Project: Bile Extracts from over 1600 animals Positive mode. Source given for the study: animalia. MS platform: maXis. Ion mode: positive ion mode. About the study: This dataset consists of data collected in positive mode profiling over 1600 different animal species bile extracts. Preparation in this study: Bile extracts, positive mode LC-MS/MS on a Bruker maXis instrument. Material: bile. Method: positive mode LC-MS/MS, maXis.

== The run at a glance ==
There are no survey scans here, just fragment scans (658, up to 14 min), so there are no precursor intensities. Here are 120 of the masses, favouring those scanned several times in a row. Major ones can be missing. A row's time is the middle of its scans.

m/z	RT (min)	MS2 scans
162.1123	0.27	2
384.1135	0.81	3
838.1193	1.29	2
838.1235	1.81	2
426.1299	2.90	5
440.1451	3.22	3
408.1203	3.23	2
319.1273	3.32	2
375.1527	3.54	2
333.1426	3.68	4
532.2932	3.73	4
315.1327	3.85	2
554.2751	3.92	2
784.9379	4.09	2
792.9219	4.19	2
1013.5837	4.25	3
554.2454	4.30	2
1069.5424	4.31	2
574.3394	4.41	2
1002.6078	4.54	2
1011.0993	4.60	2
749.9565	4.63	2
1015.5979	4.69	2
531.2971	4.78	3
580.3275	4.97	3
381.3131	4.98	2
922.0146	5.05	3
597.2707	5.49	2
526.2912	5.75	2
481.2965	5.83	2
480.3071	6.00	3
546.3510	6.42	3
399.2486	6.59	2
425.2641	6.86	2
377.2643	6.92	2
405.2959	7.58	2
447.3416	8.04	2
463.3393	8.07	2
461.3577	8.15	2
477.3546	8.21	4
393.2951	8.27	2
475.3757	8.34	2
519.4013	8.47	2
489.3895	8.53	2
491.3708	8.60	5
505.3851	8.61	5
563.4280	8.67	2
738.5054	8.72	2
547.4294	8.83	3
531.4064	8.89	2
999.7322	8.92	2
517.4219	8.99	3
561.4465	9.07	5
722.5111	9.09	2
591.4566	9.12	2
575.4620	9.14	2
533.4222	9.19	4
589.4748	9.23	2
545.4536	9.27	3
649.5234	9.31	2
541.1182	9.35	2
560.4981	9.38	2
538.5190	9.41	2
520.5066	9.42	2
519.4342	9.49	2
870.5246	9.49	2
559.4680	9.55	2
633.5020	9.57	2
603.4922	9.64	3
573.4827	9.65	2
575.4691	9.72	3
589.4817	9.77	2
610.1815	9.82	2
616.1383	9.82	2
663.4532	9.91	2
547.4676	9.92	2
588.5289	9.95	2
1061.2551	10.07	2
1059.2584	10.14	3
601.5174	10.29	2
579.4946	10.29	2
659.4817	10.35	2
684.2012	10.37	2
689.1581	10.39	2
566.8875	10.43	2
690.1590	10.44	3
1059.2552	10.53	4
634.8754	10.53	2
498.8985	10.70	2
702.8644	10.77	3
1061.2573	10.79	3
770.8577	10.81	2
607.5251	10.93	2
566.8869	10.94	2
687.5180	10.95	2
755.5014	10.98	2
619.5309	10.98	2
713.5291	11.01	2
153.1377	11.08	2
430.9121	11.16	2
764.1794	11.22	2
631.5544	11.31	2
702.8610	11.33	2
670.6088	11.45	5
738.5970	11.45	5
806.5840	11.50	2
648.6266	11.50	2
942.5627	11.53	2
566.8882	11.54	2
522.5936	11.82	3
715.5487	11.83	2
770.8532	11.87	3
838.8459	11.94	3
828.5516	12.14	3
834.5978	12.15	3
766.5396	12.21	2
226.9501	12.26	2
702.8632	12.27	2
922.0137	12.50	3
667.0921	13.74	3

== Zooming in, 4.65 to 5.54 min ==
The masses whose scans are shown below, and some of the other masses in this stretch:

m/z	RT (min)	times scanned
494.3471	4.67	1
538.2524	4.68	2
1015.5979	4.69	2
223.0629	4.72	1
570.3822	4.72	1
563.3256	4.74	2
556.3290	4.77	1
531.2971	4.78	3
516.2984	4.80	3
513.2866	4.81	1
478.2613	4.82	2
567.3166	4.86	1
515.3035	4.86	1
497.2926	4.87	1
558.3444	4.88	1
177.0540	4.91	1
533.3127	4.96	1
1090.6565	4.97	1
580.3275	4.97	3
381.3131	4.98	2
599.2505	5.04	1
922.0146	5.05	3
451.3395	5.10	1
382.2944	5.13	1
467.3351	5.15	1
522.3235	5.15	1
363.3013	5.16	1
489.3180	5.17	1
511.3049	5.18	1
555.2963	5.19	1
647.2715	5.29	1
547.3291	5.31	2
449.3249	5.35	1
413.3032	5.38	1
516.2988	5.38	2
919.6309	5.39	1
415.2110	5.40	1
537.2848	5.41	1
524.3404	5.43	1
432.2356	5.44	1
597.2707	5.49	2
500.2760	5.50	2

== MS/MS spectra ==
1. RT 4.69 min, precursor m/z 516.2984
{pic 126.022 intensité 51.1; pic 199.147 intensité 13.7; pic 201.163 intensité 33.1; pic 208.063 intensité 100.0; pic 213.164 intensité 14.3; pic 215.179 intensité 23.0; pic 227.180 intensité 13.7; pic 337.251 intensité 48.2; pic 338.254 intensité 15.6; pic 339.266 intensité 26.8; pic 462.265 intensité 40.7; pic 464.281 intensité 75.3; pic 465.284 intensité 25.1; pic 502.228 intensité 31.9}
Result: Formula C26H45NO7S, ion [M+H]+. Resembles Taurocholic acid (CC(CCC(=O)NCCS(=O)(=O)O)C1CCC2C3C(O)CC4CC(O)CCC4(C)C3CC(O)C12C) but not peak for peak; possibly an isomer. The spectrum does not separate it from CC(CCC(=O)NCCS(=O)(=O)O)C1C(O)CC2C3C(O)CC4CC(O)CCC4(C)C3CCC21C.
Assigned peaks:
- 126.022 C2H8NO3S+
- 199.147 C15H19+
- 201.163 C15H21+
- 208.063 C7H14NO4S+
- 213.164 C16H21+
- 227.180 C17H23+
- 337.251 C24H33O+
- 462.265 C26H40NO4S+ loss of 3 H2O

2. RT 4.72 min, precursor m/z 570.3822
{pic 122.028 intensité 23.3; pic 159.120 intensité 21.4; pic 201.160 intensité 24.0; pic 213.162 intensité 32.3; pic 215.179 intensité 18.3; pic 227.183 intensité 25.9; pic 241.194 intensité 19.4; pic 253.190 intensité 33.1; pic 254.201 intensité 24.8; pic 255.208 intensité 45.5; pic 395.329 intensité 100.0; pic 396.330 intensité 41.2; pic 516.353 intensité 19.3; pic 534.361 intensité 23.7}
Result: Mass differences fit 2 H2O to 534.361, 3 H2O to 516.353.

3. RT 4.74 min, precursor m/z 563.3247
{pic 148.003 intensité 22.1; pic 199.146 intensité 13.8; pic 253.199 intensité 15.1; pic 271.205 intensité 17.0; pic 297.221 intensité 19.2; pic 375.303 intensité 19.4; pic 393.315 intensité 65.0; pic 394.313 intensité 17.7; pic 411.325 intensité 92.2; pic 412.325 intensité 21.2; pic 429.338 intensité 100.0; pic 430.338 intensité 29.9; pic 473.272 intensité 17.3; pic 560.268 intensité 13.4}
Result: Likely formula C28H50O9S ([M+H]+, ion C28H51O9S+).
Assigned peaks:
- 199.146 C15H19+
- 253.199 C16H29S+
- 271.205 C19H27O+
- 297.221 C21H29O+
- 393.315 C25H45OS+
- 411.325 C25H47O2S+
- 429.338 C25H49O3S+
Candidates for C28H50O9S [M+H]+, with the chance of each:
- CC(CCC(O)(COS(=O)(=O)O)C(C)C)C1CC(O)C2C3CC(O)C4(O)CC(O)CCC4(C)C3CCC12C 0.06
- CC(O)(CCCCC(C)(O)C1CCC2C3C(O)CC4CC(O)CCC4(C)C3CC(O)C21C)COS(=O)(=O)O (in silico) 0.06
- CC(CCC(C)C1C(O)C(O)C2C3CC(O)C4(O)CC(O)CCC4(C)C3CCC12C)C(C)COS(=O)(=O)O 0.04
- not listed 0.84

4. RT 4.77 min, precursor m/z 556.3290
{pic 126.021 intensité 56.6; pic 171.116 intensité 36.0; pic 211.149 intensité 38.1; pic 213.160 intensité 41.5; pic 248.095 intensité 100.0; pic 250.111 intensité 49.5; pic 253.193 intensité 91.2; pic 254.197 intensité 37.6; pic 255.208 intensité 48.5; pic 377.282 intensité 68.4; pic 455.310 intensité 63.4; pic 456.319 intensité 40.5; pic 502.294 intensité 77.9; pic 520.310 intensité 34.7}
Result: Likely formula C29H49NO7S ([M+H]+, ion C29H50NO7S+). Likely class: Steroids and steroid derivatives.
Assigned peaks:
- 126.021 C2H8NO3S+
- 171.116 C13H15+
- 211.149 C13H23S+
- 248.095 C10H18NO4S+
- 250.111 C10H20NO4S+
- 253.193 C19H25+
- 255.208 C19H27+
- 377.282 C27H37O+
- 456.319 C29H44O4+•
- 520.310 C29H46NO5S+ loss of 2 H2O

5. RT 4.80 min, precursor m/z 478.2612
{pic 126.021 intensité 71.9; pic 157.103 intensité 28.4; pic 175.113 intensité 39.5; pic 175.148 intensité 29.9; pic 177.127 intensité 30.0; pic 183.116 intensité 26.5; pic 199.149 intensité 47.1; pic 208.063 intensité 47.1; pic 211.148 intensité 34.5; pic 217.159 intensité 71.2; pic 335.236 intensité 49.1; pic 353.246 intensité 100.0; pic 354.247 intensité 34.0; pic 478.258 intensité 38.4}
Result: Likely formula C26H39NO5S ([M+H]+, ion C26H40NO5S+).
Assigned peaks:
- 126.021 C2H8NO3S+
- 175.148 C13H19+
- 177.127 C12H17O+
- 183.116 C14H15+
- 199.149 C15H19+
- 208.063 C7H14NO4S+
- 211.148 C16H19+
- 217.159 C15H21O+
- 335.236 C24H31O+
- 353.246 C24H33O2+
- 478.258 C26H40NO5S+ precursor
Candidates, with the chance of each:
- CC(CCC(=O)NCCS(=O)(=O)O)C1CCC2C3C=CC4=CC(=O)CCC4(C)C3CCC12C as [M+H]+ (in silico) 0.17
- CC(CCC(=O)NCCS(=O)(=O)O)C1CCC2C3C(O)CC4=CC(=O)CCC4(C)C3CCC12C as [M+H-H2O]+ 0.06
- not listed 0.77

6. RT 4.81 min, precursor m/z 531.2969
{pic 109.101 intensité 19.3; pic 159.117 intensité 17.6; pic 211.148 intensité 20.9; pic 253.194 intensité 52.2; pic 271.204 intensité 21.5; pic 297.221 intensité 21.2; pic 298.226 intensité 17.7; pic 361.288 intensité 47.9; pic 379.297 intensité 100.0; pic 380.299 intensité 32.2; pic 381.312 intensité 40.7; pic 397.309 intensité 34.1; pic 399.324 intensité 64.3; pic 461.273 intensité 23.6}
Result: Tentative composition C27H47O8S+. Some main peaks are unassigned, so the spectrum may be mixed.

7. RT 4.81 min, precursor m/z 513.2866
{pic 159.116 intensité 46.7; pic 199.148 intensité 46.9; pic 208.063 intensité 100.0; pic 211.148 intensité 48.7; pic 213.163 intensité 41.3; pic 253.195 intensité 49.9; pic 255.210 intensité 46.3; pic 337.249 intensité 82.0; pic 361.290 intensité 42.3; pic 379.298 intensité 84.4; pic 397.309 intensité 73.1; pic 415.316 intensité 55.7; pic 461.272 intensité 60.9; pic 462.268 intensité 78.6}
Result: Tentative composition C27H45O7S+.

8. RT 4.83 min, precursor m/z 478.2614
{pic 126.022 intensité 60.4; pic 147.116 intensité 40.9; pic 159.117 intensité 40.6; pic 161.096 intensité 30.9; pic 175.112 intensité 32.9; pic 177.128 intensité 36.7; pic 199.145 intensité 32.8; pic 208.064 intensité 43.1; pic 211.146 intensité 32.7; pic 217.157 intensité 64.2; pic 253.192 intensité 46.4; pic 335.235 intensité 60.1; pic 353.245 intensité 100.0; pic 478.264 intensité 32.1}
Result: Likely formula C26H39NO5S ([M+H]+, ion C26H40NO5S+). Likely class: Steroids and steroid derivatives.
Assigned peaks:
- 126.022 C2H8NO3S+
- 147.116 C11H15+
- 159.117 C12H15+
- 161.096 C11H13O+
- 175.112 C12H15O+
- 177.128 C12H17O+
- 208.064 C7H14NO4S+
- 217.157 C15H21O+
- 335.235 C24H31O+
- 353.245 C24H33O2+
- 478.264 C26H40NO5S+ precursor
Candidates, with the chance of each:
- CC(CCC(=O)NCCS(=O)(=O)O)C1CCC2C3C=CC4=CC(=O)CCC4(C)C3CCC12C as [M+H]+ (in silico) 0.17
- CC(CCC(=O)NCCS(=O)(=O)O)C1CCC2C3C(O)CC4=CC(=O)CCC4(C)C3CCC12C as [M+H-H2O]+ 0.06
- not listed 0.77

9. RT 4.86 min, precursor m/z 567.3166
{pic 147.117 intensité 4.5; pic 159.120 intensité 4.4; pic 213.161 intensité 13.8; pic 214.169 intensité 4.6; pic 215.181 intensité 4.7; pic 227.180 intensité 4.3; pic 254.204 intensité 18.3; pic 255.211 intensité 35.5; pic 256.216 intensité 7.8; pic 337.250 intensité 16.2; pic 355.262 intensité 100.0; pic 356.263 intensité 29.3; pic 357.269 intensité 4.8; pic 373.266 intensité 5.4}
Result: The ion is C30H47O10+.
Assigned peaks:
- 147.117 C11H15+
- 227.180 C17H23+
- 254.204 C19H26+•
- 255.211 C19H27+
- 337.250 C24H33O+
- 355.262 C24H35O2+

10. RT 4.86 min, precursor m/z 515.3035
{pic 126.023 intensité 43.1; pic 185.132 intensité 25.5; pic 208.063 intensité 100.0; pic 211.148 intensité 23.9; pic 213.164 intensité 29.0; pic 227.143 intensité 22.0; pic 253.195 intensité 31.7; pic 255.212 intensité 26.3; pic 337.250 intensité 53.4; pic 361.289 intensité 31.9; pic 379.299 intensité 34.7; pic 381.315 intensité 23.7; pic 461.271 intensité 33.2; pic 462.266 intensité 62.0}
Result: Tentative composition C27H47O7S+.
Assigned peaks:
- 185.132 C14H17+
- 211.148 C16H19+
- 213.164 C16H21+
- 227.143 C16H19O+
- 253.195 C19H25+
- 337.250 C24H33O+
- 361.289 C24H41S+
- 381.315 C24H45OS+
- 461.271 C27H41O4S+ loss of 3 H2O

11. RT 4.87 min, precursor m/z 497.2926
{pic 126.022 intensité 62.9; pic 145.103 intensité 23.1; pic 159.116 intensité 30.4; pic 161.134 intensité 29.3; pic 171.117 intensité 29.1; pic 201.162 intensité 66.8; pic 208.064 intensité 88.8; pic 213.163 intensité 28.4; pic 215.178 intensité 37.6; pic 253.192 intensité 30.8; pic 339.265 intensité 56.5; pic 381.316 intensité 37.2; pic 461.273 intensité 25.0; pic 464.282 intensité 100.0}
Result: Likely formula C27H48O8S ([M+H-2H2O]+, ion C27H45O6S+). This scan alone may not settle the call.
Assigned peaks:
- 145.103 C8H17S+
- 159.116 C12H15+
- 171.117 C13H15+
- 201.162 C15H21+
- 213.163 C16H21+
- 215.178 C16H23+
- 339.265 C24H35O+
- 381.316 C24H45OS+
- 461.273 C27H41O4S+ loss of 2 H2O
Candidates for C27H48O8S [M+H-2H2O]+, with the chance of each:
- CC(COS(=O)(=O)O)C(O)CCC(C)C1CCC2C3C(O)CC4CC(O)CCC4(C)C3CC(O)C12C 0.04
- CC(CO)C(CCC(C)C1CCC2C3C(O)CC4CC(O)CCC4(C)C3CC(O)C12C)OS(=O)(=O)O (in silico) 0.03
- 5b-Cyprinol sulfate, CC(CCCC(CO)COS(=O)(=O)O)C1CCC2C3C(O)CC4CC(O)CCC4(C)C3CC(O)C12C 0.03
- not listed 0.90

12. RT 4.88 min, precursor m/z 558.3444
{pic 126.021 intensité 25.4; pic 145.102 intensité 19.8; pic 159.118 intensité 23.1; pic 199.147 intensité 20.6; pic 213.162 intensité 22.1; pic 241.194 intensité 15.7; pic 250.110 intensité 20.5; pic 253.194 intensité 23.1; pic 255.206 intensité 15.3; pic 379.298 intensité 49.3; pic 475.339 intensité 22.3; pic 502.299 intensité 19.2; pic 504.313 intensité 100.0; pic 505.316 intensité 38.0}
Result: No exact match. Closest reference: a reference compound, CC(CCC(O)C(C)C(=O)NCCS(=O)(=O)O)C1CCC2C3C(O)CC4CC(O)CCC4(C)C3CC(O)C12C ([M+H]+ 574.3408), shifted by -15.9949 (-O). Ion C29H52NO7S+, neutral C29H51NO7S. Treat the relationship as a lead only.
Assigned peaks:
- 126.021 C2H8NO3S+
- 145.102 C11H13+
- 159.118 C12H15+
- 199.147 C15H19+
- 213.162 C16H21+
- 241.194 C18H25+
- 250.110 C10H20NO4S+
- 253.194 C19H25+
- 379.298 C27H39O+
- 504.313 C29H46NO4S+ loss of 3 H2O

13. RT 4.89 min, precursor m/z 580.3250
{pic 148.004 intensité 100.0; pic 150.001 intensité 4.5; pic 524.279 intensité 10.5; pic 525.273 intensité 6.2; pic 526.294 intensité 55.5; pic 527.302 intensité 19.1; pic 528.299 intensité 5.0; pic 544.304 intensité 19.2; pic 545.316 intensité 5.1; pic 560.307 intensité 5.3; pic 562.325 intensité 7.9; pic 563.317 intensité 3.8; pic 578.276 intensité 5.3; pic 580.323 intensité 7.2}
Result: Level 3: related to the [M+Na]+ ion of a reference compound, CC(CCC(O)C(C)C(=O)NCCS(=O)(=O)O)C1CCC2C3C(O)CC4CC(O)CCC4(C)C3CC(O)C12C, with -O (-15.9949 Da). Likely C29H51NO7S, observed as [M+Na]+. The formula is firmer than the structure.
Assigned peaks:
- 148.004 C2H7NNaO3S+
- 580.323 C29H51NNaO7S+ precursor

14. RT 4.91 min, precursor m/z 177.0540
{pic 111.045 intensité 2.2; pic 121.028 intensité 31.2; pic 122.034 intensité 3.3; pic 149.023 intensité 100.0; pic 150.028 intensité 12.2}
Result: Tentatively Monoethyl phthalate, CCOC(=O)c1ccccc1C(=O)O (C10H10O4, [M+H-H2O]+). Likely class: Benzene and substituted derivatives.
Assigned peaks:
- 121.028 C7H5O2+ loss of C3H4O
- 149.023 C8H5O3+ loss of C2H4
Candidates for C10H10O4 [M+H-H2O]+, with the chance of each:
- Monoethyl phthalate, CCOC(=O)c1ccccc1C(=O)O 0.60
- not listed 0.40

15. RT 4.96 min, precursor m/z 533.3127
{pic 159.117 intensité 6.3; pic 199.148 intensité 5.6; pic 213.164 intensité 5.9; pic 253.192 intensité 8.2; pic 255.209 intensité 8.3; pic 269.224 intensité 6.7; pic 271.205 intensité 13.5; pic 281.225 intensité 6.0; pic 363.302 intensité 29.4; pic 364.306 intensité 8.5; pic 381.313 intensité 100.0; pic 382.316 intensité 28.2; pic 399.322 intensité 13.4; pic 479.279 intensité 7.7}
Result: The ion is C27H49O8S+. Some main peaks are unassigned, so the spectrum may be mixed.

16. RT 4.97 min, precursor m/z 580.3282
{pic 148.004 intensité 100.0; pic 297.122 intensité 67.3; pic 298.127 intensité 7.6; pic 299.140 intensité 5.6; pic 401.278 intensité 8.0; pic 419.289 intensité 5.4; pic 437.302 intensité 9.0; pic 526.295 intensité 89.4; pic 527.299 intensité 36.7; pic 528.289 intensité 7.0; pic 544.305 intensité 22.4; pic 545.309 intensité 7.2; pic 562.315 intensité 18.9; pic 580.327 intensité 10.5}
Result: Likely formula C29H51NO7S ([M+Na]+, ion C29H51NNaO7S+).
Assigned peaks:
- 148.004 C2H7NNaO3S+
- 562.315 C29H49NNaO6S+ loss of H2O
- 580.327 C29H51NNaO7S+ precursor
Candidates for C29H51NO7S [M+Na]+, with the chance of each:
- CC(CCCC(C)C1CCC2C3C(O)CC4CC(O)CC(O)C4(C)C3CCC12C)C(=O)NCCS(=O)(=O)O 0.06
- CC(CCCC(C)C1CCC2C3C(O)CC4CC(O)CCC4(C)C3CC(O)C12C)C(=O)NCCS(=O)(=O)O 0.04
- not listed 0.90

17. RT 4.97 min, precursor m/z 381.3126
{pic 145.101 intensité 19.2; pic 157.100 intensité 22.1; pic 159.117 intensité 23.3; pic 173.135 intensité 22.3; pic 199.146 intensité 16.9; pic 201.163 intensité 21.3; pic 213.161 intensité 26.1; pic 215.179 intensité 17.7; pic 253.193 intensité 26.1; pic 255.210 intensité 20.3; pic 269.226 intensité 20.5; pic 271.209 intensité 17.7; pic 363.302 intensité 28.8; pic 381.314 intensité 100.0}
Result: Tentative composition C27H41O+. May be an in-source fragment.
Assigned peaks:
- 145.101 C11H13+
- 157.100 C12H13+
- 159.117 C12H15+
- 199.146 C15H19+
- 201.163 C15H21+
- 215.179 C16H23+
- 253.193 C19H25+
- 255.210 C19H27+
- 269.226 C20H29+
- 363.302 C27H39+ loss of H2O
- 381.314 C27H41O+ precursor

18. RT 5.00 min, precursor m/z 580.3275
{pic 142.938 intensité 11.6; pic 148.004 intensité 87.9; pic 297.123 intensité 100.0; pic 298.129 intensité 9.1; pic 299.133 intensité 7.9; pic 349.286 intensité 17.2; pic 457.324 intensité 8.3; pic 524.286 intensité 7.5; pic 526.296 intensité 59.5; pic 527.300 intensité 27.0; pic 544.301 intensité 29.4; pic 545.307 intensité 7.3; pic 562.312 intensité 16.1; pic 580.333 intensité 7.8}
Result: Likely formula C29H51NO7S ([M+Na]+, ion C29H51NNaO7S+). Likely class: Steroids and steroid derivatives.
Assigned peaks:
- 562.312 C29H49NNaO6S+ loss of H2O
- 580.333 C29H51NNaO7S+ precursor
Candidates for C29H51NO7S [M+Na]+, with the chance of each:
- CC(CCCC(C)C1CCC2C3C(O)CC4CC(O)CC(O)C4(C)C3CCC12C)C(=O)NCCS(=O)(=O)O 0.06
- CC(CCCC(C)C1CCC2C3C(O)CC4CC(O)CCC4(C)C3CC(O)C12C)C(=O)NCCS(=O)(=O)O 0.04
- not listed 0.90

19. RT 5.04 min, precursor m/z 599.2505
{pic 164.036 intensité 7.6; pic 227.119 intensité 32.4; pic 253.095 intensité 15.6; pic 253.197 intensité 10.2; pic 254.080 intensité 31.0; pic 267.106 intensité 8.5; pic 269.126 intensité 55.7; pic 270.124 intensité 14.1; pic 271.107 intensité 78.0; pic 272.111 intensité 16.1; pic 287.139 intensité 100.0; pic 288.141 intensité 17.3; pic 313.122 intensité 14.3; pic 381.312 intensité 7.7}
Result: Likely formula C33H34N4O7 ([M+H]+, ion C33H35N4O7+). Likely class: Tetrapyrroles and derivatives.
Assigned peaks:
- 253.095 C15H13N2O2+
- 254.080 C15H12NO3+
- 270.124 C15H16N3O2+
- 271.107 C15H15N2O3+
- 287.139 C16H19N2O3+
- 313.122 C22H17O2+
Candidates for C33H34N4O7 [M+H]+, with the chance of each:
- C=CC1=C(C)C(=Cc2[nH]c(C(=O)c3[nH]c(C=C4NC(=O)C(C)=C4C=C)c(C)c3CCC(=O)O)c(CCC(=O)O)c2C)NC1=O 0.45
- not listed 0.55

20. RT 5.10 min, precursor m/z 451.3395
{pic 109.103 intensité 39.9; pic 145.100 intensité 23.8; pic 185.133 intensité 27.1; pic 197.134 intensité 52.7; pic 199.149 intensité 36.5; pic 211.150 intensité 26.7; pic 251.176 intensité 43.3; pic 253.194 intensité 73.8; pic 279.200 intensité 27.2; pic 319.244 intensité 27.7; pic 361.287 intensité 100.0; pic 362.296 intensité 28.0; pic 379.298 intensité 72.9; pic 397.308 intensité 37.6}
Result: The ion is C27H47O5+.

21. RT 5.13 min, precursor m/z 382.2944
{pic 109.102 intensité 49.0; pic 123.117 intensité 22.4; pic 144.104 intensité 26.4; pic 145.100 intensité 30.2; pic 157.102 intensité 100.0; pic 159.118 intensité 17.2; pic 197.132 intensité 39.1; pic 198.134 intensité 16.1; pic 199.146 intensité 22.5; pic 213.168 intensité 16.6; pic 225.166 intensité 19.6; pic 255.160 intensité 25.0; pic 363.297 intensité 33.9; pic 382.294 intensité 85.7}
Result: The ion is C22H40NO4+.
Assigned peaks:
- 109.102 C8H13+
- 123.117 C9H15+
- 157.102 C12H13+
- 159.118 C12H15+
- 197.132 C15H17+
- 255.160 C14H23O4+
- 382.294 C22H40NO4+ precursor
Candidates for C22H36O4 [M+NH4]+, with the chance of each:
- Ciprostene (calcium salt), CCCCCC(O)C=CC1C(O)CC2(C)CC(=CCCCC(=O)O)CC12 0.07
- CC(=O)OC1CC(C)(C)C2CC(O)C3C(CCC4(C)C(CO)C34)C2(C)C1 0.05
- CC(=O)OCC1(C)CCCC2(C)C1CCC13CC(C)(O)C(CCC21)C3O 0.04
- not listed 0.84

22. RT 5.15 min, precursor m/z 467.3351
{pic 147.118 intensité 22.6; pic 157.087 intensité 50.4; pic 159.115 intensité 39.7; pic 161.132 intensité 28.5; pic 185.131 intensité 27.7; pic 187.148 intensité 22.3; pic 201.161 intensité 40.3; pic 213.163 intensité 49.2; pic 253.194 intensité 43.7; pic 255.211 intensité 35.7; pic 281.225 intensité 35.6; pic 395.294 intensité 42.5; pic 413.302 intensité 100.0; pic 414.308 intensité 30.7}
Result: C27H46O6, seen as [M+H]+. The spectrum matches Varanic acid, C1C(O)CCC2(C)C1CC(O)C1C2CC(O)C2(C)C(C(C)CCC(O)C(C)C(=O)O)CCC12 (MSI level 2).
Assigned peaks:
- 157.087 C8H13O3+
- 161.132 C12H17+
- 185.131 C14H17+
- 187.148 C14H19+
- 213.163 C16H21+
- 253.194 C19H25+
- 255.211 C19H27+
- 395.294 C27H39O2+
- 413.302 C27H41O3+ loss of 3 H2O

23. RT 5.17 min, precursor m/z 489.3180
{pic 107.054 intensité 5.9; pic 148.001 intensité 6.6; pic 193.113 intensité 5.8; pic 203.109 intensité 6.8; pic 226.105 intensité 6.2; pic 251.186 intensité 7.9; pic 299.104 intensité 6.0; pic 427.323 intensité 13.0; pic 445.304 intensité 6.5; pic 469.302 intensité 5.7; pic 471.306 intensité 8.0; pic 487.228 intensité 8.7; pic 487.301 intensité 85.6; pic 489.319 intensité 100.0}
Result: Comes out with scan 22, and the two masses fit one molecule, C27H46O6, as [M+H]+ there and [M+Na]+ here. The ion is then C27H46NaO6+.

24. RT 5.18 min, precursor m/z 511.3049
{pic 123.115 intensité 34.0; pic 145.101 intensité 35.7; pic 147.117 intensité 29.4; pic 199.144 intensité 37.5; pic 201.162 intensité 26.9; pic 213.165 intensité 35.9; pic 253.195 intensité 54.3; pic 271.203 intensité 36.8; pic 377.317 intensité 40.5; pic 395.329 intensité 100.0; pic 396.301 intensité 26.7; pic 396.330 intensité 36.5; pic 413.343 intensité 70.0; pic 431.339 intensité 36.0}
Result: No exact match. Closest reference: a known compound, CC(CCCC(C)(O)COS(=O)(=O)O)C1CCC2C3C(O)CC4CC(O)CCC4(C)C3CC(O)C12C ([M+H-2H2O]+ 497.2931), shifted by +14.0157 (+CH2). Ion formula C28H47O6S+. The scaffold is a hypothesis.
Assigned peaks:
- 145.101 C11H13+
- 147.117 C11H15+
- 201.162 C15H21+
- 213.165 C16H21+
- 253.195 C19H25+

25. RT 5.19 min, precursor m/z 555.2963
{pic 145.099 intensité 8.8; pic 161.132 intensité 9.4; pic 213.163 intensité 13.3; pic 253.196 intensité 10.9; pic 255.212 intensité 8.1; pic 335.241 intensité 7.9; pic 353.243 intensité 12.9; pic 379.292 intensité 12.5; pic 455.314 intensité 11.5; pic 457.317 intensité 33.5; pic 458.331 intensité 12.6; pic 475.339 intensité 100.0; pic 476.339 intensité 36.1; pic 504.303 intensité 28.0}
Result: Tentative composition C27H48NaO8S+. Likely class: Steroids and steroid derivatives.
Assigned peaks:
- 161.132 C12H17+
- 213.163 C16H21+
- 457.317 C25H45O7+ loss of C2H3NaOS
- 475.339 C27H48NaO5+ loss of SO3

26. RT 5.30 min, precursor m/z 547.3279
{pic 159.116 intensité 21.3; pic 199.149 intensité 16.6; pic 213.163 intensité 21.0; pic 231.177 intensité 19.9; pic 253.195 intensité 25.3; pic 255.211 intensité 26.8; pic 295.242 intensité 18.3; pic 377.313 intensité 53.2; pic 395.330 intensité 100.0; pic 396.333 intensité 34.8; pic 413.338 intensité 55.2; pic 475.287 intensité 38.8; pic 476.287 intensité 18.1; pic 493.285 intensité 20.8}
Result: Likely formula C28H50O8S ([M+H]+, ion C28H51O8S+).

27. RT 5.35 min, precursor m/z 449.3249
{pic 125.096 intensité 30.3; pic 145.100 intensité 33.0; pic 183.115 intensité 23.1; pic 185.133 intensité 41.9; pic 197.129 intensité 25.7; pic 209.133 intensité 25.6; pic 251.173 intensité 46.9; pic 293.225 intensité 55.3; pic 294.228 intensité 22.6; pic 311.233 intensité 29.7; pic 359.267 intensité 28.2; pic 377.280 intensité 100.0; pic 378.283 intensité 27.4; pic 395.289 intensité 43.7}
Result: The ion is C27H45O5+. Some main peaks are unassigned, so the spectrum may be mixed.

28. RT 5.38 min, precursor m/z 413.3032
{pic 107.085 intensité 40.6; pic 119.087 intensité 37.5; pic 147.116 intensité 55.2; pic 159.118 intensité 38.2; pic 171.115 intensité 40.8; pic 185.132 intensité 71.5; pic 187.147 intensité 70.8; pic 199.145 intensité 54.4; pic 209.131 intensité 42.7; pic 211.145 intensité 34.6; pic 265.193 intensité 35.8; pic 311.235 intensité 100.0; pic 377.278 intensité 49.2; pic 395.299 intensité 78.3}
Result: The ion is C27H41O3+. Likely class: Steroids and steroid derivatives.
Assigned peaks:
- 107.085 C8H11+
- 147.116 C11H15+
- 159.118 C12H15+
- 185.132 C14H17+
- 187.147 C14H19+
- 209.131 C16H17+
- 265.193 C20H25+
- 311.235 C22H31O+
Candidates, with the chance of each:
- CC(CCC(=O)C(C)(C)O)C1CCC2C3=CC=C4CC(O)CC(O)C4(C)C3CCC21C as [M+H-H2O]+ 0.07
- Calcipotriol, C=C1C(=CC=C2CCCC3(C)C2CCC3C(C)C=CC(O)C2CC2)CC(O)CC1O as [M+H]+ 0.06
- CC(CCC(=O)C(C)(C)O)C1CCC2C3C(O)C=C4CC(O)CCC4(C)C3CC(O)C12C as [M+H-2H2O]+ (in silico) 0.04
- not listed 0.83

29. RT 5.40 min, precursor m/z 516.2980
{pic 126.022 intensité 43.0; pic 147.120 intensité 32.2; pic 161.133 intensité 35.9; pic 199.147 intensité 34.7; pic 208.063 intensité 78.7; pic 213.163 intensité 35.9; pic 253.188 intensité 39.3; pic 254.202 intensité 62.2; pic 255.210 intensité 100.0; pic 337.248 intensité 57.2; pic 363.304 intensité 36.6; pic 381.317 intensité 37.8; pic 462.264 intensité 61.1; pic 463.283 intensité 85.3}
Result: Likely formula C26H45NO7S ([M+H]+, ion C26H46NO7S+).
Assigned peaks:
- 126.022 C2H8NO3S+
- 147.120 C8H19S+
- 161.133 C12H17+
- 199.147 C15H19+
- 208.063 C7H14NO4S+
- 213.163 C16H21+
- 254.202 C19H26+•
- 255.210 C19H27+
- 363.304 C24H43S+
- 381.317 C24H45OS+
Candidates for C26H45NO7S [M+H]+, with the chance of each:
- CC(CCC(=O)NCCS(=O)(=O)O)C1C(O)CC2C3C(O)CC4CC(O)CCC4(C)C3CCC21C 0.16
- CC(CCC(=O)NCCS(=O)(=O)O)C1CCC2C3(O)CCC4CC(O)CCC4(C)C3CC(O)C12C 0.04
- not listed 0.80

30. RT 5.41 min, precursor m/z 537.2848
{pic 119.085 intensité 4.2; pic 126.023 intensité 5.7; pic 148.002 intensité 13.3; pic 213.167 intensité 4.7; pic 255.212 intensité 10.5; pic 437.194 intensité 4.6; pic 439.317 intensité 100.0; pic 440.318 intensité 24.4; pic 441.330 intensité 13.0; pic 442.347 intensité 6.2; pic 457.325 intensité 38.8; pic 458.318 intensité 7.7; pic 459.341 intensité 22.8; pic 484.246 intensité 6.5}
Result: Likely formula C27H46O7S ([M+Na]+, ion C27H46NaO7S+). This scan alone may not settle the call.
Assigned peaks:
- 119.085 C9H11+
- 213.167 C13H25S+
- 255.212 C16H31S+
- 437.194 C21H34NaO6S+
- 439.317 C27H44NaO3+ loss of H2O4S
- 441.330 C27H46NaO3+ loss of O4S
- 457.325 C27H46NaO4+ loss of SO3

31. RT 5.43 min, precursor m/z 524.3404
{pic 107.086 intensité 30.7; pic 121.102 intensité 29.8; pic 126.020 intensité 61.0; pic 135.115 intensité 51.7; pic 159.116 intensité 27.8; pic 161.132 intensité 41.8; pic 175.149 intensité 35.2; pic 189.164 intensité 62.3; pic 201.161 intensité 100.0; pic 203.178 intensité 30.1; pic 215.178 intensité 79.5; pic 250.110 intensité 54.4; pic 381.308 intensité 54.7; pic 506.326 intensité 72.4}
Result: The ion is C29H50NO5S+.
Assigned peaks:
- 107.086 C8H11+
- 121.102 C9H13+
- 135.115 C10H15+
- 159.116 C12H15+
- 161.132 C12H17+
- 175.149 C13H19+
- 189.164 C14H21+
- 203.178 C15H23+
- 215.178 C16H23+
- 250.110 C10H20NO4S+
- 506.326 C29H48NO4S+ loss of H2O

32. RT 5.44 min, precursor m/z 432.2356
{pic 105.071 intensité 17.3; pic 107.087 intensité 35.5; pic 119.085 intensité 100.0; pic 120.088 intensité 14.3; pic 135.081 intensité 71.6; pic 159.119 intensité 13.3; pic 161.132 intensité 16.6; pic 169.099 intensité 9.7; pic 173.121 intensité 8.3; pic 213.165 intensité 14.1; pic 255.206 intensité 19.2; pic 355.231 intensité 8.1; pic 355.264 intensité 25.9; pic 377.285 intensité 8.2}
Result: The ion is C24H34NO6+.

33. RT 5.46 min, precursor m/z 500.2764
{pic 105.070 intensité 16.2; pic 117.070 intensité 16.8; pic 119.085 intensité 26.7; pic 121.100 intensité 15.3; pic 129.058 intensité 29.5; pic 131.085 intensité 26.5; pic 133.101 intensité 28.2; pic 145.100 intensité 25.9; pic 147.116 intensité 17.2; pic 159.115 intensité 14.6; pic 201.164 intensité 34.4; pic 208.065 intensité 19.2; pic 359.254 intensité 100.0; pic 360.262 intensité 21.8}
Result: Lipid: LPE 20:5 (C25H42NO7P, [M+H]+).
Assigned peaks:
- 105.070 C8H9+
- 117.070 C9H9+
- 119.085 C9H11+
- 121.100 C9H13+
- 129.058 C9H7N+•
- 131.085 C10H11+
- 133.101 C10H13+
- 145.100 C11H13+
- 147.116 C11H15+
- 159.115 C12H15+
- 201.164 C15H21+

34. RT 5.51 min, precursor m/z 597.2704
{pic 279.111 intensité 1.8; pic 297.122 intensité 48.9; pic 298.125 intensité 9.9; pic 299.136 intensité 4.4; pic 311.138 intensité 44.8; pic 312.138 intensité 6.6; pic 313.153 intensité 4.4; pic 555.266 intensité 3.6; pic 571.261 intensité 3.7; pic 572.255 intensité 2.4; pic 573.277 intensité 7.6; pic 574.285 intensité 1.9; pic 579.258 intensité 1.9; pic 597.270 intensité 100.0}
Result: Likely formula C34H36N4O6 ([M+H]+, ion C34H37N4O6+). Likely class: Tetrapyrroles and derivatives.
Assigned peaks:
- 297.122 C17H17N2O3+
- 311.138 C18H19N2O3+
- 313.153 C18H21N2O3+
- 597.270 C34H37N4O6+ precursor
Candidates for C34H36N4O6 [M+H]+, with the chance of each:
- C=CC1=C(C)C(C=c2[nH]c(=Cc3[nH]c(C=C4NC(=O)C(C)=C4C=C)c(C)c3CCC(=O)O)c(CCC(=O)OC)c2C)=NC1=O (in silico) 0.05
- C=CC1=C(C)C(C=c2[nH]c(=Cc3[nH]c(C=C4NC(=O)C(C)=C4C=C)c(C)c3CCC(=O)OC)c(CCC(=O)O)c2C)=NC1=O (in silico) 0.05
- not listed 0.90

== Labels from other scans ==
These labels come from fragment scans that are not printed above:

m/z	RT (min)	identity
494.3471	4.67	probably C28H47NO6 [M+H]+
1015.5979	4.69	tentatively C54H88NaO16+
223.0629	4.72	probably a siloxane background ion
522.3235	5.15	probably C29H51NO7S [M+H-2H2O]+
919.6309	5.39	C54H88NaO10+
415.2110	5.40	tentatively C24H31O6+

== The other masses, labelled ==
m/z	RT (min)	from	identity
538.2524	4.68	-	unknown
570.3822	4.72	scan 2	unknown
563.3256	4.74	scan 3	probably C28H50O9S [M+H]+
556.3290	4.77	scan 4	probably C29H49NO7S [M+H]+
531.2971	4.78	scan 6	tentatively C27H47O8S+ (the spectrum may be mixed)
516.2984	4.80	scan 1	tentatively Taurocholic acid or an isomer, C26H45NO7S [M+H]+
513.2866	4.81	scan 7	tentatively C27H45O7S+
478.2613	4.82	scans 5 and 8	probably C26H39NO5S [M+H]+
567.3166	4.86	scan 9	C30H47O10+
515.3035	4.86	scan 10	tentatively C27H47O7S+
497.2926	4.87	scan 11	probably C27H48O8S [M+H-2H2O]+
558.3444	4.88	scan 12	probably C29H51NO7S [M+H]+
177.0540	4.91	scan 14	tentatively Monoethyl phthalate, C10H10O4 [M+H-H2O]+, usually a lab contaminant
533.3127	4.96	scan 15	probably C27H49O8S+ (the spectrum may be mixed)
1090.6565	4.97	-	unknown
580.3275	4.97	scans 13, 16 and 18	probably C29H51NO7S [M+Na]+
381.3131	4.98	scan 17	tentatively C27H41O+
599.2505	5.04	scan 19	probably C33H34N4O7 [M+H]+
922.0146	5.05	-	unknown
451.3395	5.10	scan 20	probably C27H47O5+
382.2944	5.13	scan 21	C22H40NO4+
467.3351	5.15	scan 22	putatively Varanic acid, C27H46O6 [M+H]+
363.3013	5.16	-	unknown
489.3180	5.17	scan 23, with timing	probably [M+Na]+ of the molecule that gives 467.3351 (putatively Varanic acid)
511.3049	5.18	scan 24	C28H47O6S+
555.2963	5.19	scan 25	tentatively C27H48NaO8S+
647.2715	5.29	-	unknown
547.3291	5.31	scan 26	probably C28H50O8S [M+H]+
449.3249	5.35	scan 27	probably C27H45O5+ (the spectrum may be mixed)
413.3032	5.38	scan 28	C27H41O3+
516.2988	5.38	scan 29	probably C26H45NO7S [M+H]+
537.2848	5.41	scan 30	probably C27H46O7S [M+Na]+
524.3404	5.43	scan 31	C29H50NO5S+
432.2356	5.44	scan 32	probably C24H34NO6+
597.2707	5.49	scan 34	probably C34H36N4O6 [M+H]+
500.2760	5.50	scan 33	LPE 20:5, C25H42NO7P [M+H]+

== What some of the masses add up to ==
- At 5.15 min, 2 masses probably come from one molecule, putatively Varanic acid (C27H46O6): 467.3351 [M+H]+ and 489.3180 [M+Na]+.